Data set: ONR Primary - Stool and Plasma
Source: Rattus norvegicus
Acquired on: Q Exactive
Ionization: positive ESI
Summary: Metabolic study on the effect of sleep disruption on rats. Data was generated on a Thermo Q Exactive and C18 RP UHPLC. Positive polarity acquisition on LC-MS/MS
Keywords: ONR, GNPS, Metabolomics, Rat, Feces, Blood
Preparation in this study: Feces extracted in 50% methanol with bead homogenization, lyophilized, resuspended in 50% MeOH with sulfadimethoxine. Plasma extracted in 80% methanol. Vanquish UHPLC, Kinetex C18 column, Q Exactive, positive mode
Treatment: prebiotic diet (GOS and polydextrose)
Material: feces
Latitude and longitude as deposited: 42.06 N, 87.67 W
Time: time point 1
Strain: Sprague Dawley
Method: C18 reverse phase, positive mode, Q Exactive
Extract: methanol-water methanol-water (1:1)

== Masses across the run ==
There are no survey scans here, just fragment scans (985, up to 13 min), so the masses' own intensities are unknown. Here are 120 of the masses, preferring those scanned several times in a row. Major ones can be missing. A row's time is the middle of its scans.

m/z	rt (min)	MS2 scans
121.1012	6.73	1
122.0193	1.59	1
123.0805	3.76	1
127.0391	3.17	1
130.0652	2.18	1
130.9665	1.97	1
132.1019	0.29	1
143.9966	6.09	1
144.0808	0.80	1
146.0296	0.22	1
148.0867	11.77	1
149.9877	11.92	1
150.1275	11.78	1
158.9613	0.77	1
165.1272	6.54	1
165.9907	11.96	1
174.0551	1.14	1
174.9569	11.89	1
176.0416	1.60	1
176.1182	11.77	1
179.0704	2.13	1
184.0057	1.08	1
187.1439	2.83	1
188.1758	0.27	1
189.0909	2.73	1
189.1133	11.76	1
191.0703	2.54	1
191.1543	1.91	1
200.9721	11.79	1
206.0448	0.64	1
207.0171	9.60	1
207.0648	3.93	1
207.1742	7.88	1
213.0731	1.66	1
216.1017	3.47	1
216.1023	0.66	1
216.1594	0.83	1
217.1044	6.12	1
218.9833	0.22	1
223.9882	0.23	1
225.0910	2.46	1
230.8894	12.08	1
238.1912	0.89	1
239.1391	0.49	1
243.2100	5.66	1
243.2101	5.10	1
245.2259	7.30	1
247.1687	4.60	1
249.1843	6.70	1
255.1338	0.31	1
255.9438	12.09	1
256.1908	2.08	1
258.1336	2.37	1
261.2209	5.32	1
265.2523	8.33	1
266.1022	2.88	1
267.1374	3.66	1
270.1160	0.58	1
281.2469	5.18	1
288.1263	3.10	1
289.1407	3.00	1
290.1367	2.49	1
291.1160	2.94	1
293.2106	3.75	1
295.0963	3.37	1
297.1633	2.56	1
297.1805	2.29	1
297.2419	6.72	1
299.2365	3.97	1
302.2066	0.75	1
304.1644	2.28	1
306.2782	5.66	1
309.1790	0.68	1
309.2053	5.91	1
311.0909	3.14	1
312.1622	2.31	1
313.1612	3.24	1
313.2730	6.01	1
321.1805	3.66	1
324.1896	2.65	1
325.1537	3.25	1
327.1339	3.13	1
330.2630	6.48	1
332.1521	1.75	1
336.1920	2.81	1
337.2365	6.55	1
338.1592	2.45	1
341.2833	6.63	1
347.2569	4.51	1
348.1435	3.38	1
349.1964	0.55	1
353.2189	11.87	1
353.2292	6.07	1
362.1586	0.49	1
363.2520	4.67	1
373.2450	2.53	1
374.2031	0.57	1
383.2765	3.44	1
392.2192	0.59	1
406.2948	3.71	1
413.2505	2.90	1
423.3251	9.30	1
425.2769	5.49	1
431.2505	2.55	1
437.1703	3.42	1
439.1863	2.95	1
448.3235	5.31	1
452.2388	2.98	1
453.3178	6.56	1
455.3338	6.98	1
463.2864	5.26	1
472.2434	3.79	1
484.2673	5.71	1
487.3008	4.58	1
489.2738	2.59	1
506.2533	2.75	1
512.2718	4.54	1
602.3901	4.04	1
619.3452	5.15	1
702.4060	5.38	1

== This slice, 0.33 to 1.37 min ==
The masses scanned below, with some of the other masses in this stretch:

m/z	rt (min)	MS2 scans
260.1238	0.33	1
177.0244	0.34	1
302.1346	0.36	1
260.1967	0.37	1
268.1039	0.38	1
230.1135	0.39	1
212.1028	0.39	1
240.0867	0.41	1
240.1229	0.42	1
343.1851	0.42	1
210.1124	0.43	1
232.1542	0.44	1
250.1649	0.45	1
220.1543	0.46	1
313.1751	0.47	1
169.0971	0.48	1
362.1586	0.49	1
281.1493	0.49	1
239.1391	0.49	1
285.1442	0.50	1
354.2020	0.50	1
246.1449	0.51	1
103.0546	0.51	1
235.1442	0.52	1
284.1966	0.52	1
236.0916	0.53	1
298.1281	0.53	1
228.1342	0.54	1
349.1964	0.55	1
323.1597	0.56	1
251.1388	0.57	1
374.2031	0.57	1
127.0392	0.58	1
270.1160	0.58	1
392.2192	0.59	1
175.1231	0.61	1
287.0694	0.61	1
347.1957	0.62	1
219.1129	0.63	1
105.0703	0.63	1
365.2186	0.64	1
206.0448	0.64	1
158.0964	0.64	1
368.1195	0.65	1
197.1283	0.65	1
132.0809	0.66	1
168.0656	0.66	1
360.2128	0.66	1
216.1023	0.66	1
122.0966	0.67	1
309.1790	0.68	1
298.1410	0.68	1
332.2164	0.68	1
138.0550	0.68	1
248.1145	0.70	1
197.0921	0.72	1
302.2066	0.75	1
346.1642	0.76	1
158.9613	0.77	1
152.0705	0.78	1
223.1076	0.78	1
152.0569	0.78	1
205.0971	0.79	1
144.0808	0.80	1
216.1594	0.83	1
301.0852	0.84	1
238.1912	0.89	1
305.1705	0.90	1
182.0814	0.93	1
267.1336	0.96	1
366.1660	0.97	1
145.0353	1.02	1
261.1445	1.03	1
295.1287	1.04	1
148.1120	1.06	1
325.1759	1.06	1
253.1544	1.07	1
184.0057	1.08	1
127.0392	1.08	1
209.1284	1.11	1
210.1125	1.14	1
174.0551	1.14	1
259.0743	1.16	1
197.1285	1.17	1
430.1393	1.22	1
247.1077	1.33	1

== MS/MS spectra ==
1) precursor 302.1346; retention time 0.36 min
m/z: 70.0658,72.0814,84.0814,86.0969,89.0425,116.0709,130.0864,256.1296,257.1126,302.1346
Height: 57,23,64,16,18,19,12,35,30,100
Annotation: C12H20N3O6+; most likely C12H19N3O6 as [M+H]+. No structure assigned. Estimated probability 0.79.
Peak assignments:
70.0658 = C4H8N+
72.0814 = C4H10N+
84.0814 = C5H10N+
86.0969 = C5H12N+
116.0709 = C5H10NO2+
130.0864 = C6H12NO2+
256.1296 = C11H18N3O4+
257.1126 = C11H17N2O5+
302.1346 = C12H20N3O6+ (precursor)
Candidates for C12H19N3O6 [M+H]+, with the chance of each:
Glypromate, NCC(=O)N1CCCC1C(=O)NC(CCC(=O)O)C(=O)O (40%)
Pro-Asp-Ala, CC(NC(=O)C(CC(=O)O)NC(=O)C1CCCN1)C(=O)O (4%)
not listed (56%)

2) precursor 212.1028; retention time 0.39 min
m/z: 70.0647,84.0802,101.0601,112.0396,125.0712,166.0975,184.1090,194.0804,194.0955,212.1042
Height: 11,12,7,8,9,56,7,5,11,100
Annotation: The ion is C9H14N3O3+. Estimated probability 0.99.
Peak assignments:
70.0647 = C4H8N+
84.0802 = C5H10N+
101.0601 = C5H9O2+
112.0396 = C5H6NO2+
125.0712 = C6H9N2O+
166.0975 = C8H12N3O+
184.1090 = C8H14N3O2+
212.1042 = C9H14N3O3+ (precursor)

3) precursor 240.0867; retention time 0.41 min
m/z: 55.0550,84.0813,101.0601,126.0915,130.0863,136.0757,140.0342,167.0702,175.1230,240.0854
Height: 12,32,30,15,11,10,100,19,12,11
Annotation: C11H14NO5+; most likely C11H13NO5 as [M+H]+. No structure assigned. Estimated probability 0.92.
Peak assignments:
55.0550 = C4H7+
84.0813 = C5H10N+
101.0601 = C5H9O2+
126.0915 = C7H12NO+
136.0757 = C8H10NO+
140.0342 = C6H6NO3+
167.0702 = C9H11O3+
240.0854 = C11H14NO5+ (precursor)

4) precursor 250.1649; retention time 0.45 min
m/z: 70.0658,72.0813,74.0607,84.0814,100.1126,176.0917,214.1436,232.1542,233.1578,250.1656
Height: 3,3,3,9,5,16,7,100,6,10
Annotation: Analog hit: a known compound | CCC=CCCCNC(C=O)C(O)C(O)C(O)CO | [M+H]+ | delta -26.0157 | -C2H2. Likely C11H23NO5, observed as [M+H]+. The scaffold is a hypothesis.
Peak assignments:
70.0658 = C4H8N+
74.0607 = C3H8NO+
84.0814 = C5H10N+
100.1126 = C6H14N+
176.0917 = C7H14NO4+
214.1436 = C11H20NO3+
232.1542 = C11H22NO4+
250.1656 = C11H24NO5+ (precursor)

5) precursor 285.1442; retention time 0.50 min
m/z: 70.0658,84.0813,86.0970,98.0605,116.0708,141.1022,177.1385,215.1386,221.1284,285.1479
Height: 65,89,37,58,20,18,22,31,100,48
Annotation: The ion is C13H21N2O5+. Estimated probability 0.97.
Peak assignments:
70.0658 = C4H8N+
84.0813 = C5H10N+
86.0970 = C5H12N+
98.0605 = C5H8NO+
116.0708 = C5H10NO2+
141.1022 = C7H13N2O+
177.1385 = C11H17N2+
215.1386 = C10H19N2O3+
221.1284 = C12H17N2O2+
285.1479 = C13H21N2O5+ (precursor)

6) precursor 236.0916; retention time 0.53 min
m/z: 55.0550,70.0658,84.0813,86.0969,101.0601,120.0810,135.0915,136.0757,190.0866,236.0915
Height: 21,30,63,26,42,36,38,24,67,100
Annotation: C12H14NO4+; most likely C12H13NO4 as [M+H]+. No structure assigned. Estimated probability 0.82.
Peak assignments:
55.0550 = C4H7+
70.0658 = C4H8N+
84.0813 = C5H10N+
101.0601 = C5H9O2+
120.0810 = C8H10N+
136.0757 = C8H10NO+
190.0866 = C11H12NO2+
236.0915 = C12H14NO4+ (precursor)

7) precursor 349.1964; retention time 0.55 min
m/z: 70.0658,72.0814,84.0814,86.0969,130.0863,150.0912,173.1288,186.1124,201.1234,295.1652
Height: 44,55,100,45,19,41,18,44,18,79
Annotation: C15H29N2O7+; most likely C15H28N2O7 as [M+H]+. No structure assigned. Estimated probability 0.88. Likely class: Carboxylic acids and derivatives.
Peak assignments:
70.0658 = C4H8N+
72.0814 = C4H10N+
84.0814 = C5H10N+
86.0969 = C5H12N+
130.0863 = C6H12NO2+
150.0912 = C9H12NO+
173.1288 = C8H17N2O2+
186.1124 = C9H16NO3+
201.1234 = C9H17N2O3+
295.1652 = C15H23N2O4+

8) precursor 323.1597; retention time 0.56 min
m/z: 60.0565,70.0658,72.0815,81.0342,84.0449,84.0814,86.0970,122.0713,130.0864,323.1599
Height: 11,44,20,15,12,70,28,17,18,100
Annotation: Best ion formula, uncertain: C16H23N2O5+. Another ion of the same compound would help confirm this. Estimated probability 0.56.
Peak assignments:
70.0658 = C4H8N+
72.0815 = C4H10N+
81.0342 = C5H5O+
84.0449 = C4H6NO+
84.0814 = C5H10N+
86.0970 = C5H12N+
130.0864 = C6H12NO2+
323.1599 = C16H23N2O5+ (precursor)

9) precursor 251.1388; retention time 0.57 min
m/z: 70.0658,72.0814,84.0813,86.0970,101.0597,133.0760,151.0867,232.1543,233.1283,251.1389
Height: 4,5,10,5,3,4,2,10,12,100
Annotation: The ion is C13H19N2O3+. Estimated probability 0.99.
Peak assignments:
70.0658 = C4H8N+
72.0814 = C4H10N+
84.0813 = C5H10N+
86.0970 = C5H12N+
101.0597 = C5H9O2+
133.0760 = C8H9N2+
151.0867 = C8H11N2O+
233.1283 = C13H17N2O2+
251.1389 = C13H19N2O3+ (precursor)

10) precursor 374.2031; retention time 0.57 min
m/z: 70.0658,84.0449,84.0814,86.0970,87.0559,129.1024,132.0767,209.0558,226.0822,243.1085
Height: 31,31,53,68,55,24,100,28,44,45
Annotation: C15H28N5O6+; most likely C15H27N5O6 as [M+H]+. No structure assigned. Estimated probability 0.97. Likely class: Polypeptides.
Peak assignments:
70.0658 = C4H8N+
84.0449 = C4H6NO+
84.0814 = C5H10N+
86.0970 = C5H12N+
87.0559 = C3H7N2O+
129.1024 = C6H13N2O+
132.0767 = C4H10N3O2+
226.0822 = C9H12N3O4+
243.1085 = C9H15N4O4+
Candidates for C15H27N5O6 [M+H]+, with the chance of each:
Asn-Gln-Ile, CCC(C)C(NC(=O)C(CCC(N)=O)NC(=O)C(N)CC(N)=O)C(=O)O (9%)
Asn-Gln-Leu, CC(C)CC(NC(=O)C(CCC(N)=O)NC(=O)C(N)CC(N)=O)C(=O)O (7%)
not listed (84%)

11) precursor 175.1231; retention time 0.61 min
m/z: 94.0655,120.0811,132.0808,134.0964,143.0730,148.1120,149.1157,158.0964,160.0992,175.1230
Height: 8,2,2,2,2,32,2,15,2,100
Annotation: The ion is C11H15N2+. Estimated probability 0.97.
Peak assignments:
94.0655 = C6H8N+
120.0811 = C8H10N+
132.0808 = C9H10N+
134.0964 = C9H12N+
148.1120 = C10H14N+
158.0964 = C11H12N+
175.1230 = C11H15N2+ (precursor)

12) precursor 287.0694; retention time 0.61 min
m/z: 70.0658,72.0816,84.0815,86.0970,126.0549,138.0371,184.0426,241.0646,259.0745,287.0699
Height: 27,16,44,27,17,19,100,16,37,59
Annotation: The ion is C11H15N2O5S+. Estimated probability 0.99.
Peak assignments:
70.0658 = C4H8N+
72.0816 = C4H10N+
84.0815 = C5H10N+
86.0970 = C5H12N+
126.0549 = C6H8NO2+
138.0371 = C7H8NS+
184.0426 = C8H10NO2S+
241.0646 = C10H13N2O3S+
259.0745 = C10H15N2O4S+
287.0699 = C11H15N2O5S+ (precursor)

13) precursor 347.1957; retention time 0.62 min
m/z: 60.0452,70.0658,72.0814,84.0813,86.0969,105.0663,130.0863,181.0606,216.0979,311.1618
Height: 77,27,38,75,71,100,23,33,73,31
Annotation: Best ion formula, uncertain: C19H27N2O4+. Another ion of the same compound would help confirm this. Estimated probability 0.58.
Peak assignments:
60.0452 = C2H6NO+
70.0658 = C4H8N+
72.0814 = C4H10N+
84.0813 = C5H10N+
86.0969 = C5H12N+
105.0663 = C3H9N2O2+
130.0863 = C6H12NO2+
181.0606 = C8H9N2O3+

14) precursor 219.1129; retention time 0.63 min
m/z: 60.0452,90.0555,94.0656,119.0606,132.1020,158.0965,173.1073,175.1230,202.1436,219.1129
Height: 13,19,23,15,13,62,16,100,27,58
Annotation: C12H15N2O2+; most likely C12H14N2O2 as [M+H]+. No structure assigned. Estimated probability 0.77.
Peak assignments:
60.0452 = C2H6NO+
90.0555 = C3H8NO2+
94.0656 = C6H8N+
119.0606 = C7H7N2+
158.0965 = C11H12N+
173.1073 = C11H13N2+
175.1230 = C11H15N2+
219.1129 = C12H15N2O2+ (precursor)

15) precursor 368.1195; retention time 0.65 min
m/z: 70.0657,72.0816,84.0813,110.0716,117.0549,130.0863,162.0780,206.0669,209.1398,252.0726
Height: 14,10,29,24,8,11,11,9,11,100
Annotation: C14H18N5O7+; most likely C14H17N5O7 as [M+H]+. No structure assigned. Estimated probability 0.96. Likely class: Purine nucleosides.
Peak assignments:
70.0657 = C4H8N+
72.0816 = C4H10N+
84.0813 = C5H10N+
110.0716 = C5H8N3+
117.0549 = C5H9O3+
130.0863 = C6H12NO2+
162.0780 = C7H8N5+
206.0669 = C8H8N5O2+
252.0726 = C9H10N5O4+
Candidates for C14H17N5O7 [M+H]+, with the chance of each:
O=C(O)CC(Nc1ncnc2c1ncn2C1CC(O)C(CO)O1)C(=O)O (in silico) (22%)
not listed (78%)

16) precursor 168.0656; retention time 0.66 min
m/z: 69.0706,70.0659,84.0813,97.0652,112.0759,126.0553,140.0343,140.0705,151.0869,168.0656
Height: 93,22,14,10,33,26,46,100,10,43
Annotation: The ion is C8H10NO3+. Estimated probability 0.99.
Peak assignments:
69.0706 = C5H9+
70.0659 = C4H8N+
84.0813 = C5H10N+
97.0652 = C6H9O+
112.0759 = C6H10NO+
126.0553 = C6H8NO2+
140.0343 = C6H6NO3+
140.0705 = C7H10NO2+
168.0656 = C8H10NO3+ (precursor)

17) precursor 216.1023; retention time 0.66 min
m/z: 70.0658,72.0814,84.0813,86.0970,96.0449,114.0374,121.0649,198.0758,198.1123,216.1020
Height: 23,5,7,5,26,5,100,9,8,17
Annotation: The ion is C13H14NO2+. Estimated probability 1.00.
Peak assignments:
70.0658 = C4H8N+
84.0813 = C5H10N+
96.0449 = C5H6NO+
121.0649 = C8H9O+
216.1020 = C13H14NO2+ (precursor)

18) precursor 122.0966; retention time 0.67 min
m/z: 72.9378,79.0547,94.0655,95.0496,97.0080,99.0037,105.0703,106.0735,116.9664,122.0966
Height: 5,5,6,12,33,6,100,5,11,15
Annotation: The ion is C8H12N+. Estimated probability 1.00. Likely class: Benzene and substituted derivatives.
Peak assignments:
79.0547 = C6H7+
94.0655 = C6H8N+
105.0703 = C8H9+
122.0966 = C8H12N+ (precursor)

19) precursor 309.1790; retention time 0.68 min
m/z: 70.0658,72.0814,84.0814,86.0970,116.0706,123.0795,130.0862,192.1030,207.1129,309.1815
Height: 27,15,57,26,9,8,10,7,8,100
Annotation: The ion is C16H25N2O4+. Estimated probability 0.98.
Peak assignments:
70.0658 = C4H8N+
72.0814 = C4H10N+
84.0814 = C5H10N+
86.0970 = C5H12N+
116.0706 = C5H10NO2+
130.0862 = C6H12NO2+
192.1030 = C11H14NO2+
207.1129 = C11H15N2O2+
309.1815 = C16H25N2O4+ (precursor)

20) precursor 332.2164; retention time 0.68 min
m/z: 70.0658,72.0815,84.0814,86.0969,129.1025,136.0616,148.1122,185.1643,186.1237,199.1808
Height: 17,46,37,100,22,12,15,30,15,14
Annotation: C15H30N3O5+; most likely C15H29N3O5 as [M+H]+. No structure assigned. A better scan would help confirm this. Estimated probability 0.84.
Peak assignments:
70.0658 = C4H8N+
72.0815 = C4H10N+
84.0814 = C5H10N+
86.0969 = C5H12N+
129.1025 = C6H13N2O+
136.0616 = C4H10NO4+
148.1122 = C10H14N+
185.1643 = C10H21N2O+
186.1237 = C8H16N3O2+
199.1808 = C11H23N2O+
Candidates for C15H29N3O5 [M+H]+, with the chance of each:
Ile-Ile-Ser, CCC(C)C(N)C(=O)NC(C(=O)NC(CO)C(=O)O)C(C)CC (8%)
Ile-Leu-Ser, CCC(C)C(N)C(=O)NC(CC(C)C)C(=O)NC(CO)C(=O)O (6%)
Leu-Ile-Ser, CCC(C)C(NC(=O)C(N)CC(C)C)C(=O)NC(CO)C(=O)O (5%)
Leu-Leu-Ser, CC(C)CC(N)C(=O)NC(CC(C)C)C(=O)NC(CO)C(=O)O (4%)
not listed (77%)

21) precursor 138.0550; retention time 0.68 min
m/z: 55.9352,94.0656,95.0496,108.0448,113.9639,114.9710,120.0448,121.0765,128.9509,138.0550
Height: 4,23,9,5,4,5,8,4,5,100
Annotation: The ion is C7H8NO2+. Estimated probability 1.00.
Peak assignments:
94.0656 = C6H8N+
95.0496 = C6H7O+
108.0448 = C6H6NO+
120.0448 = C7H6NO+
138.0550 = C7H8NO2+ (precursor)

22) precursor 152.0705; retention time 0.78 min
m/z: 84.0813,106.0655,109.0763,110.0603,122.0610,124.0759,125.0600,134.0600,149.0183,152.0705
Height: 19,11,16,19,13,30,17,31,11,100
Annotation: The ion is C8H10NO2+. Estimated probability 0.99.
Peak assignments:
106.0655 = C7H8N+
110.0603 = C6H8NO+
122.0610 = C7H8NO+
124.0759 = C7H10NO+
125.0600 = C7H9O2+
134.0600 = C8H8NO+
152.0705 = C8H10NO2+ (precursor)

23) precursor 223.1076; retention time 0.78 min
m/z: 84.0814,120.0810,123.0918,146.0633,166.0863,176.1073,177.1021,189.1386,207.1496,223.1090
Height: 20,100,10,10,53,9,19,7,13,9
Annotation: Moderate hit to Glycyl-L-phenylalanine, NCC(=O)NC(Cc1ccccc1)C(=O)O; C11H14N2O3 as [M+H]+. The formula is firmer than the structure.
Peak assignments:
84.0814 = C5H10N+
120.0810 = C8H10N+
166.0863 = C9H12NO2+
177.1021 = C10H13N2O+
223.1090 = C11H15N2O3+ (precursor)

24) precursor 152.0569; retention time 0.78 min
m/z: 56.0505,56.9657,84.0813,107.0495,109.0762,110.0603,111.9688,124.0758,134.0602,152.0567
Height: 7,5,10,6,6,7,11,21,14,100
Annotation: Fragments with one fitting formula: 110.0603 C6H8NO+, 107.0495 C7H7O+. No confident formula. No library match.

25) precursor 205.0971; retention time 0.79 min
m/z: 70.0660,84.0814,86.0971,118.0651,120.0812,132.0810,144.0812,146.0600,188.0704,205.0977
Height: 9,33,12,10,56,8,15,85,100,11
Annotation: Best structure, with high confidence: Tryptophan, NC(Cc1c[nH]c2ccccc12)C(=O)O (C11H12N2O2, [M+H]+). Estimated probability 0.90. Likely class: Indoles and derivatives.
Peak assignments:
70.0660 = C4H8N+
84.0814 = C5H10N+
118.0651 = C8H8N+ (*c1c[nH]c2ccccc12)
120.0812 = C8H10N+
132.0810 = C9H10N+ (*Cc1c[nH]c2ccccc12)
144.0812 = C10H10N+
146.0600 = C9H8NO+
188.0704 = C11H10NO2+
205.0977 = C11H13N2O2+ (precursor)
Candidates for C11H12N2O2 [M+H]+, with the chance of each:
Tryptophan, NC(Cc1c[nH]c2ccccc12)C(=O)O (90%)
not listed (10%)

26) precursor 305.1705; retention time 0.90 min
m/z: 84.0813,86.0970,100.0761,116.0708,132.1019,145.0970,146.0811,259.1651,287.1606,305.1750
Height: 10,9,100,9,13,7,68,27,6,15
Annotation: C13H25N2O6+; most likely C13H24N2O6 as [M+H]+. No structure assigned. Estimated probability 0.99. Likely class: Carboxylic acids and derivatives.
Peak assignments:
84.0813 = C5H10N+
86.0970 = C5H12N+
100.0761 = C5H10NO+
116.0708 = C5H10NO2+
132.1019 = C6H14NO2+
145.0970 = C6H13N2O2+
146.0811 = C6H12NO3+
259.1651 = C12H23N2O4+
287.1606 = C13H23N2O5+
Candidates for C13H24N2O6 [M+H]+, with the chance of each:
CCC(C)C(NC(=O)C(NC(C)C(=O)O)C(C)O)C(=O)O (in silico) (5%)
CCC(C)C(NC(=O)C(C)NC(C(=O)O)C(C)O)C(=O)O (in silico) (5%)
not listed (90%)

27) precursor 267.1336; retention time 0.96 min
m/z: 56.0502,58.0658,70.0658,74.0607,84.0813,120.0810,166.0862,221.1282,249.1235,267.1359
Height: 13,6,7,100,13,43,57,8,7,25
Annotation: Neutral formula C13H18N2O4 ([M+H]+); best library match H-Thr-Phe-OH, SMILES c1cccc(CC(NC(=O)C(N)C(C)O)C(=O)O)c1.
Peak assignments:
56.0502 = C3H6N+
58.0658 = C3H8N+
70.0658 = C4H8N+
74.0607 = C3H8NO+
84.0813 = C5H10N+
120.0810 = C8H10N+ phenylalanine immonium
166.0862 = C9H12NO2+ (*NC(Cc1ccccc1)C(=O)O)
221.1282 = C12H17N2O2+
249.1235 = C13H17N2O3+
267.1359 = C13H19N2O4+ (precursor)

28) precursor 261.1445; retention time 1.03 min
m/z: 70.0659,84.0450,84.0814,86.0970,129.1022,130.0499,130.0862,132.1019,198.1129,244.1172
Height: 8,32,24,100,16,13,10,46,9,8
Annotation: Level 3: C11H20N2O5 | [M+H]+ | gamma-Glutamylleucine or isomer | CC(C)CC(NC(=O)CCC(N)C(=O)O)C(=O)O. Class: Organic acids and derivatives / Carboxylic acids and derivatives.
Peak assignments:
84.0450 = C4H6NO+
86.0970 = C5H12N+
130.0499 = C5H8NO3+
132.1019 = C6H14NO2+
198.1129 = C10H16NO3+
244.1172 = C11H18NO5+

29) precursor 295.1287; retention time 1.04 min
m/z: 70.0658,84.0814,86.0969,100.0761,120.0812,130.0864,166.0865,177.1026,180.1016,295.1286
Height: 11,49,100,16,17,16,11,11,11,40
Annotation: C14H19N2O5+; most likely C14H18N2O5 as [M+H]+. No structure assigned. Estimated probability 0.90. Likely class: Carboxylic acids and derivatives.
Peak assignments:
70.0658 = C4H8N+
84.0814 = C5H10N+
86.0969 = C5H12N+
100.0761 = C5H10NO+
120.0812 = C8H10N+
130.0864 = C6H12NO2+
166.0865 = C9H12NO2+
177.1026 = C10H13N2O+
180.1016 = C10H14NO2+
295.1286 = C14H19N2O5+ (precursor)

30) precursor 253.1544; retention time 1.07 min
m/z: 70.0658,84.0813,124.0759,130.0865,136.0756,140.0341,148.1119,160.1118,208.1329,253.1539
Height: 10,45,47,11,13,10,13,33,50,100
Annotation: Best ion formula, uncertain: C13H21N2O3+. Estimated probability 0.57.
Peak assignments:
70.0658 = C4H8N+
84.0813 = C5H10N+
124.0759 = C7H10NO+
130.0865 = C6H12NO2+
136.0756 = C8H10NO+
140.0341 = C6H6NO3+
148.1119 = C10H14N+
160.1118 = C11H14N+
208.1329 = C12H18NO2+
253.1539 = C13H21N2O3+ (precursor)

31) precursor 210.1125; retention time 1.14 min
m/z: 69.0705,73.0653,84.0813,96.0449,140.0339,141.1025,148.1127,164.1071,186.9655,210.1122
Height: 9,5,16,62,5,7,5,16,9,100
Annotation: The ion is C11H16NO3+. Estimated probability 0.94.
Peak assignments:
69.0705 = C5H9+
73.0653 = C4H9O+
84.0813 = C5H10N+
96.0449 = C5H6NO+
140.0339 = C6H6NO3+
148.1127 = C10H14N+
164.1071 = C10H14NO+
210.1122 = C11H16NO3+ (precursor)
Candidates for C11H15NO3 [M+H]+, with the chance of each:
CCC(C)C(C(=O)O)n1ccccc1=O (in silico) (15%)
2-(2-formylpyrrol-1-yl)-3-methylpentanoic acid, CCC(C)C(C(=O)O)n1cccc1C=O (5%)
not listed (80%)

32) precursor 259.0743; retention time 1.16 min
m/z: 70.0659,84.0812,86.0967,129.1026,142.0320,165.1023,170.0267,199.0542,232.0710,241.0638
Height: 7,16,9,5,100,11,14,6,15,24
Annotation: C10H15N2O4S+; most likely C10H14N2O4S as [M+H]+. No structure assigned. Estimated probability 0.71. Likely class: Carboxylic acids and derivatives.
Peak assignments:
70.0659 = C4H8N+
84.0812 = C5H10N+
86.0967 = C5H12N+
129.1026 = C6H13N2O+
142.0320 = C6H8NOS+
165.1023 = C9H13N2O+
170.0267 = C7H8NO2S+
199.0542 = C8H11N2O2S+
241.0638 = C10H13N2O3S+

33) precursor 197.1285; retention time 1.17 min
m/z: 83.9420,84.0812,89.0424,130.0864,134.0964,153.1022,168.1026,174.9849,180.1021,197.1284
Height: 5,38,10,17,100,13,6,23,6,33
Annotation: The ion is C10H17N2O2+. Estimated probability 1.00. Likely class: Carboxylic acids and derivatives.
Peak assignments:
84.0812 = C5H10N+
130.0864 = C6H12NO2+
134.0964 = C9H12N+
153.1022 = C8H13N2O+
168.1026 = C9H14NO2+
180.1021 = C10H14NO2+
197.1284 = C10H17N2O2+ (precursor)

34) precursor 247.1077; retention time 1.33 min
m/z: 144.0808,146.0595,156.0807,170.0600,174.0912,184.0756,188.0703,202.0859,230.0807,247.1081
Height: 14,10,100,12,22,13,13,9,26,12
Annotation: C13H15N2O3+; most likely C13H14N2O3 as [M+H]+. No structure assigned. Estimated probability 0.95.
Peak assignments:
144.0808 = C10H10N+
146.0595 = C9H8NO+
156.0807 = C11H10N+
170.0600 = C11H8NO+
174.0912 = C11H12NO+
184.0756 = C12H10NO+
188.0703 = C11H10NO2+
202.0859 = C12H12NO2+
230.0807 = C13H12NO3+
247.1081 = C13H15N2O3+ (precursor)
Candidates for C13H14N2O3 [M+H]+, with the chance of each:
O=C(O)C1Cc2c([nH]c3ccccc23)C(CO)N1 (43%)
2-amino-5-(1H-indol-3-yl)-4-oxopentanoic acid, NC(CC(=O)Cc1c[nH]c2ccccc12)C(=O)O (4%)
not listed (53%)

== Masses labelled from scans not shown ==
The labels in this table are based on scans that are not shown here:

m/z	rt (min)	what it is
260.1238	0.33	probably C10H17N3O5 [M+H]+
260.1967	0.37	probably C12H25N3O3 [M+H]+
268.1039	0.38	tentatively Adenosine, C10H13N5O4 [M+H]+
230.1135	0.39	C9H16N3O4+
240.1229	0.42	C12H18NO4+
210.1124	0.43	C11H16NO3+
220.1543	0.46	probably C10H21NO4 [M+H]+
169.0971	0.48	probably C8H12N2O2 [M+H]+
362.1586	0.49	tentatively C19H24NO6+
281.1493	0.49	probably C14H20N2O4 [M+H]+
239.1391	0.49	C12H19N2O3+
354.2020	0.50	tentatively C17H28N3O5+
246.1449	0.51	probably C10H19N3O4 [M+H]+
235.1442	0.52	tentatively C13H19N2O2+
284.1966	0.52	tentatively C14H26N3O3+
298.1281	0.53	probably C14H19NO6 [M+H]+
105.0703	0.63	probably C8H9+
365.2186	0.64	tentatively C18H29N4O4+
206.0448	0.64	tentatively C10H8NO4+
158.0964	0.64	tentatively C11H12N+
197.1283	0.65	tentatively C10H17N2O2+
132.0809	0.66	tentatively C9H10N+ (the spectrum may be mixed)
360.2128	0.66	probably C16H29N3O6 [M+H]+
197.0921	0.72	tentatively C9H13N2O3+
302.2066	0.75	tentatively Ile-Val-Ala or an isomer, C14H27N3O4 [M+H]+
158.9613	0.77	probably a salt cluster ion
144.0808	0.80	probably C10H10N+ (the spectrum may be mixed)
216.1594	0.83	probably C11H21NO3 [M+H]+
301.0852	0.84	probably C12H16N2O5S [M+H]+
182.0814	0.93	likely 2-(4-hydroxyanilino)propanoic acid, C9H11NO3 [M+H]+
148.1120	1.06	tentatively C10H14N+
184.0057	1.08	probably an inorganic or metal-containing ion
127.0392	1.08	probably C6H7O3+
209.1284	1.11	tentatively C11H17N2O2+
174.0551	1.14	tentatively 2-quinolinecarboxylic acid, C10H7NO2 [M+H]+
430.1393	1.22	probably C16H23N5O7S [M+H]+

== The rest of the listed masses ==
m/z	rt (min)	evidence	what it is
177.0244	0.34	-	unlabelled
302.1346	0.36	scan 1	probably C12H19N3O6 [M+H]+
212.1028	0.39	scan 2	C9H14N3O3+
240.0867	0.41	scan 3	probably C11H13NO5 [M+H]+
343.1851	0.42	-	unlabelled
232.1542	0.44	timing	probably [M+H-H2O]+ of the molecule that gives 250.1649 (C11H23NO5)
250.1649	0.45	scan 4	probably C11H23NO5 [M+H]+
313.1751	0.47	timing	probably [M+H-2H2O]+ of the molecule that gives 349.1964 (C15H28N2O7)
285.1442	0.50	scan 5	C13H21N2O5+
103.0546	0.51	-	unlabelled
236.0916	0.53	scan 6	probably C12H13NO4 [M+H]+
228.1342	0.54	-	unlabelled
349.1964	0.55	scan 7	probably C15H28N2O7 [M+H]+
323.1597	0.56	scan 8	tentatively C16H23N2O5+
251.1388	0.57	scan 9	C13H19N2O3+
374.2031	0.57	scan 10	probably C15H27N5O6 [M+H]+
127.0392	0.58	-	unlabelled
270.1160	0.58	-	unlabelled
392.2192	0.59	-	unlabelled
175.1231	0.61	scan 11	C11H15N2+
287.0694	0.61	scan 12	C11H15N2O5S+
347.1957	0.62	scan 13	tentatively C19H27N2O4+
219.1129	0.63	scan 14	probably C12H14N2O2 [M+H]+
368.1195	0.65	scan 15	probably C14H17N5O7 [M+H]+
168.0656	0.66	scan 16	C8H10NO3+
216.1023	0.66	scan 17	C13H14NO2+
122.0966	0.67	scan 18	C8H12N+
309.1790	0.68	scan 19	C16H25N2O4+
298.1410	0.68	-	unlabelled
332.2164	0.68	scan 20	probably C15H29N3O5 [M+H]+
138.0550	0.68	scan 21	C7H8NO2+
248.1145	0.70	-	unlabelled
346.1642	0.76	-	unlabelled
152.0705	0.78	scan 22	C8H10NO2+
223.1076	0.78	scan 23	tentatively Glycyl-L-phenylalanine or an isomer, C11H14N2O3 [M+H]+
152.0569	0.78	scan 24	unlabelled
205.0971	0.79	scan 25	Tryptophan, C11H12N2O2 [M+H]+
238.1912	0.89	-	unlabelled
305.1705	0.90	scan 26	probably C13H24N2O6 [M+H]+
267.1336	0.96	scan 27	putatively H-Thr-Phe-OH, C13H18N2O4 [M+H]+
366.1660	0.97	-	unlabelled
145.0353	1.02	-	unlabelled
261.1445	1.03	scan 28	tentatively gamma-Glutamylleucine or an isomer, C11H20N2O5 [M+H]+
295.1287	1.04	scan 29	probably C14H18N2O5 [M+H]+
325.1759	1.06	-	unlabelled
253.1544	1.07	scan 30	tentatively C13H21N2O3+
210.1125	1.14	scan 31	C11H16NO3+
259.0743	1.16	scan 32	probably C10H14N2O4S [M+H]+
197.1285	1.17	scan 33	C10H17N2O2+
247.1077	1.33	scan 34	probably C13H14N2O3 [M+H]+

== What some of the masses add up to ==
- At 0.45 min, 2 masses probably come from one molecule, C11H23NO5: 250.1649 [M+H]+ and 232.1542 [M+H-H2O]+.
- At 0.55 min, 2 masses probably come from one molecule, C15H28N2O7: 349.1964 [M+H]+ and 313.1751 [M+H-2H2O]+.